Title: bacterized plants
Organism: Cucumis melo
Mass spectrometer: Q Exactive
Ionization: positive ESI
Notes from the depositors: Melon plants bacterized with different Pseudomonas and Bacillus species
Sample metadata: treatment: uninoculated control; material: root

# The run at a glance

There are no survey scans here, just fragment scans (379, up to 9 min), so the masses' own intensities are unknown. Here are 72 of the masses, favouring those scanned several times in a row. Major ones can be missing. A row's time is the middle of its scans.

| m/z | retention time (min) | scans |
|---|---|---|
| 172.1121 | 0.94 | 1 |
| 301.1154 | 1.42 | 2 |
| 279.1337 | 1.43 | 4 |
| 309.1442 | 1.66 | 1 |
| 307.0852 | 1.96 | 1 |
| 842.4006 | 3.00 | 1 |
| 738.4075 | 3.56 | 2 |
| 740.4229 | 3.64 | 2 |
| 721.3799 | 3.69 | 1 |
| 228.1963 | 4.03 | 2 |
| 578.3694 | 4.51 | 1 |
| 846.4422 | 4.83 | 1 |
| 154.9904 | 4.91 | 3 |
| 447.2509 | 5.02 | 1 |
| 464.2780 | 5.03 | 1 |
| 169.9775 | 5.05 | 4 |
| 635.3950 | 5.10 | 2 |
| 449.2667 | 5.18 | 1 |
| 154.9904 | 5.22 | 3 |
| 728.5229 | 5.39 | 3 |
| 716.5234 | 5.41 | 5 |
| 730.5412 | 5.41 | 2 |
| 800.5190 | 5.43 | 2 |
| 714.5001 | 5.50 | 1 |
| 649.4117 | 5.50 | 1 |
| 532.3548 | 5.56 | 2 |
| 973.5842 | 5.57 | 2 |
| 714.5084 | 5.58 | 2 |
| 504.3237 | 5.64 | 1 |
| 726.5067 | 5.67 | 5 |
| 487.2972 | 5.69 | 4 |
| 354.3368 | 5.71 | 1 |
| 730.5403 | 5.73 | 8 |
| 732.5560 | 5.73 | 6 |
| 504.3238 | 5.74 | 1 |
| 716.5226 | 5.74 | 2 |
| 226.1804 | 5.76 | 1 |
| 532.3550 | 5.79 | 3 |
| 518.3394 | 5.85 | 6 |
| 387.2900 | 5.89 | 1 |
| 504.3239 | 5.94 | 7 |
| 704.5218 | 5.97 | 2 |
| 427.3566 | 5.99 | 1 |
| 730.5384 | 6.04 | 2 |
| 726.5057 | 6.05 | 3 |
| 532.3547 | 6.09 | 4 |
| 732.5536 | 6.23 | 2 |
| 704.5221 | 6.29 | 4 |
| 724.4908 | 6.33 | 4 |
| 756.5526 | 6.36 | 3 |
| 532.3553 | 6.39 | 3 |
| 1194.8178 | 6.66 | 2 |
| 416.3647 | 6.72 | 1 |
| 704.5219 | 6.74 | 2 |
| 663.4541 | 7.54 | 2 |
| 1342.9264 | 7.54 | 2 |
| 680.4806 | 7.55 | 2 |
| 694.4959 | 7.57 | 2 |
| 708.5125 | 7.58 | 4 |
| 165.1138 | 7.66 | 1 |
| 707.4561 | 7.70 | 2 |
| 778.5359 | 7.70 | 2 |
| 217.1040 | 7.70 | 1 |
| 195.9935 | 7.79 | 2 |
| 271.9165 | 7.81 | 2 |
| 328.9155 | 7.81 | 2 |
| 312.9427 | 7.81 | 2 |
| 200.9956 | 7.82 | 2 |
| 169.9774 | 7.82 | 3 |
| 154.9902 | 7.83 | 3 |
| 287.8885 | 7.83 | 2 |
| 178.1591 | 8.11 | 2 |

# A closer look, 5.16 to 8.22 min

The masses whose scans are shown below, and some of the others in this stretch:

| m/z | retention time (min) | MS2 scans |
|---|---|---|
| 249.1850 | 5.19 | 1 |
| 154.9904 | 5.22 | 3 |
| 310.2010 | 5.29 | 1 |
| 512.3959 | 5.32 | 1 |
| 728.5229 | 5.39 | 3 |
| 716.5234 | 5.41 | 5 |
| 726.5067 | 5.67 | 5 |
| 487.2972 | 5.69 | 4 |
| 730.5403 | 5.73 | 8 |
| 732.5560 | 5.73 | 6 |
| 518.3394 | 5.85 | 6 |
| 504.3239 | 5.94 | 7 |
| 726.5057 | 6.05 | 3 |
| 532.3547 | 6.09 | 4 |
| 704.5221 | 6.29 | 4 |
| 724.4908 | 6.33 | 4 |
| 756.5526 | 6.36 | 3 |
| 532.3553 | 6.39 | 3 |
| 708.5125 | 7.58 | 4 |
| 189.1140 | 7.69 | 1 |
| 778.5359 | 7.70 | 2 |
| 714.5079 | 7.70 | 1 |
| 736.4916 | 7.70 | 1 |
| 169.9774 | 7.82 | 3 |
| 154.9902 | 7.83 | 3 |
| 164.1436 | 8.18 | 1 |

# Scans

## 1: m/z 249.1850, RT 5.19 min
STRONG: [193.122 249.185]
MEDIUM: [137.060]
[M+H]+ of C16H24O2, probably 3',5'-Bis(tert-butyl)-4'-hydroxyacetophenone, CC(=O)c1cc(C(C)(C)C)c(O)c(C(C)(C)C)c1.
Annotated peaks: 137.060 = C8H9O2+; 193.122 = C12H17O2+ (C4H8 lost); 249.185 = precursor
Possible structures for C16H24O2 [M+H]+ (probability): 3',5'-Bis(tert-butyl)-4'-hydroxyacetophenone, CC(=O)c1cc(C(C)(C)C)c(O)c(C(C)(C)C)c1, p=0.86; 1-(3,5-dibutyl-4-hydroxyphenyl)ethanone, CCCCc1cc(C(C)=O)cc(CCCC)c1O, p=0.04; something else, p=0.10

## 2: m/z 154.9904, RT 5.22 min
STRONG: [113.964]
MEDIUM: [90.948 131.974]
Reads as inorganic or metal-containing ion.

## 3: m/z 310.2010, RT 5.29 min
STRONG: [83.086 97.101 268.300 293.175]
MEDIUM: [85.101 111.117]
Ion formula probably C17H28NO4+.
Annotated peaks: 83.086 = C6H11+; 85.101 = C6H13+; 97.101 = C7H13+; 111.117 = C8H15+; 293.175 = C17H25O4+ (NH3 lost)

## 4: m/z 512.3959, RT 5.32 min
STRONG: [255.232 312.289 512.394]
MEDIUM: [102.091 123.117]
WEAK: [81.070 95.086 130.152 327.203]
Ion C29H54NO6+, likely [M+H]+ of C29H53NO6; structure open.
Annotated peaks: 81.070 = C6H9+; 102.091 = C5H12NO+; 123.117 = C9H15+; 255.232 = C16H31O2+; 312.289 = C19H38NO2+; 512.394 = precursor
Possible structures for C29H53NO6 [M+H]+ (probability): CCCCCCCCCCCCCC(=O)OCCN1C(C)(C)CC(OC(=O)CCC(=O)O)CC1(C)C (in silico), p=0.17; something else, p=0.83

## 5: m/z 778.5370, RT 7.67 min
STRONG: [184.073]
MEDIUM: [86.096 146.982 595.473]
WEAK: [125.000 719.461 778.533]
The ion is C42H78NNaO8P+.
Annotated peaks: 86.096 = C5H12N+; 146.982 = C2H5NaO4P+; 595.473 = C39H63O4+; 719.461 = C39H69NaO8P+ (C3H9N lost); 778.533 = precursor

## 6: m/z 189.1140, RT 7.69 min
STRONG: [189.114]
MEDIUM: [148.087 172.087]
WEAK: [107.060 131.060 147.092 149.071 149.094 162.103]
The ion is C10H13N4+.
Annotated peaks: 107.060 = C6H7N2+ (C4H6N2 lost); 131.060 = C8H7N2+ (C2H6N2 lost); 147.092 = C9H11N2+ (CH2N2 lost); 148.087 = C8H10N3+ (C2H3N lost); 162.103 = C9H12N3+ (HCN lost); 172.087 = C10H10N3+ (NH3 lost); 189.114 = precursor

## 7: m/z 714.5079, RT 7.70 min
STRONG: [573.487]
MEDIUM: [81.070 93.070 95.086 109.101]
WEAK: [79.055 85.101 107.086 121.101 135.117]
Lipid: PE 34:3 (C39H72NO8P, [M+H]+).
Annotated peaks: 79.055 = C6H7+; 81.070 = C6H9+; 85.101 = C6H13+; 93.070 = C7H9+; 95.086 = C7H11+; 107.086 = C8H11+; 109.101 = C8H13+; 121.101 = C9H13+; 135.117 = C10H15+; 573.487 = C37H65O4+

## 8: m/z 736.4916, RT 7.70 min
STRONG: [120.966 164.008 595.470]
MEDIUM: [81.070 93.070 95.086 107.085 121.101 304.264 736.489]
Elutes with scan 7, and together they fit one molecule, C39H72NO8P, as [M+H]+ there and [M+Na]+ here. So this ion is probably C39H72NNaO8P+.
Annotated peaks: 81.070 = C6H9+; 93.070 = C7H9+; 95.086 = C7H11+; 107.085 = C8H11+; 121.101 = C9H13+; 164.008 = C2H8NNaO4P+; 304.264 = C20H34NO+; 736.489 = precursor

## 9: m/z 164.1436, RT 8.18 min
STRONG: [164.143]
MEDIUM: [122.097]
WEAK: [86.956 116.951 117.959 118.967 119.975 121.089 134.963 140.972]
Ion C11H18N+, likely [M+H]+ of C11H17N; structure open.
Annotated peaks: 122.097 = C8H12N+ (C3H6 lost); 164.143 = precursor
Possible structures for C11H17N [M+H]+ (probability): 4-ethenyl-6-methyl-2-prop-2-enyl-1,2,3,6-tetrahydropyridine, C=CCC1CC(C=C)=CC(C)N1, p=0.11; 2,3-dimethyl-N-propan-2-ylaniline, Cc1cccc(NC(C)C)c1C, p=0.07; N-ethyl-N-propan-2-ylaniline, CCN(c1ccccc1)C(C)C, p=0.03; something else, p=0.79

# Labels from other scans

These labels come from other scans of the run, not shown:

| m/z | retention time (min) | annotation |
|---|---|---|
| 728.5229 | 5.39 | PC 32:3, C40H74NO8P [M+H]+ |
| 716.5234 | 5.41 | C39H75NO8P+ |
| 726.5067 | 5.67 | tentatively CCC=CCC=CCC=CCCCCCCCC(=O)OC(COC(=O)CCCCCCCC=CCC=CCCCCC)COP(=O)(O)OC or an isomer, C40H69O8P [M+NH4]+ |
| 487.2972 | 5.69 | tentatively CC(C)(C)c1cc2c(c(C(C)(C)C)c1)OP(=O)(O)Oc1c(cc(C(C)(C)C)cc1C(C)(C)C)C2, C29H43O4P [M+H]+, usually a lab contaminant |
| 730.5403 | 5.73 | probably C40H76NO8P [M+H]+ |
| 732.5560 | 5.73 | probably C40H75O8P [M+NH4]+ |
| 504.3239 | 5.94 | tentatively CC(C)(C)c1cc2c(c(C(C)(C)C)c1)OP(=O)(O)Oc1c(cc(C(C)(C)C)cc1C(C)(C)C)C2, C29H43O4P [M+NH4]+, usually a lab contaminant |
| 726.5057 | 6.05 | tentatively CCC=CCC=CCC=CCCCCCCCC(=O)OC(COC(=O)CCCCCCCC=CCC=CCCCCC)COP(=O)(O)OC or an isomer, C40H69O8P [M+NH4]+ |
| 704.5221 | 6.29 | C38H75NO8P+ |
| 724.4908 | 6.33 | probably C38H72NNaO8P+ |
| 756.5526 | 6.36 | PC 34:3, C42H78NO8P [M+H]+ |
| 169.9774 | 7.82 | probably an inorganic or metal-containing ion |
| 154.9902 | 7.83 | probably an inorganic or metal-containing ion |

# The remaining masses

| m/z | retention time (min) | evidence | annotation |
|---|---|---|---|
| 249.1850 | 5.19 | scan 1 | likely 3',5'-Bis(tert-butyl)-4'-hydroxyacetophenone, C16H24O2 [M+H]+, usually a lab contaminant |
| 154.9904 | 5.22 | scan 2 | probably an inorganic or metal-containing ion |
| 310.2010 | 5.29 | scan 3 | tentatively C17H28NO4+ |
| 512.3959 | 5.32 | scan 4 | probably C29H53NO6 [M+H]+ |
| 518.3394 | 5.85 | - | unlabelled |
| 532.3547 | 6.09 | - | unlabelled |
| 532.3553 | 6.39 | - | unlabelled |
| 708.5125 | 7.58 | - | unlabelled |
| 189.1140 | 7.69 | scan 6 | C10H13N4+ |
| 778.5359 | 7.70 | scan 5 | C42H78NNaO8P+ |
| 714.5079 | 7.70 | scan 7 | PE 34:3, C39H72NO8P [M+H]+ |
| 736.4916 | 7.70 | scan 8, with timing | probably [M+Na]+ of the molecule that gives 714.5079 (PE 34:3) |
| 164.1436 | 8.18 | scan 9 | probably C11H17N [M+H]+ |

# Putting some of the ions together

- At 7.70 min, 2 masses probably come from one molecule, PE 34:3 (C39H72NO8P): 714.5079 [M+H]+ and 736.4916 [M+Na]+.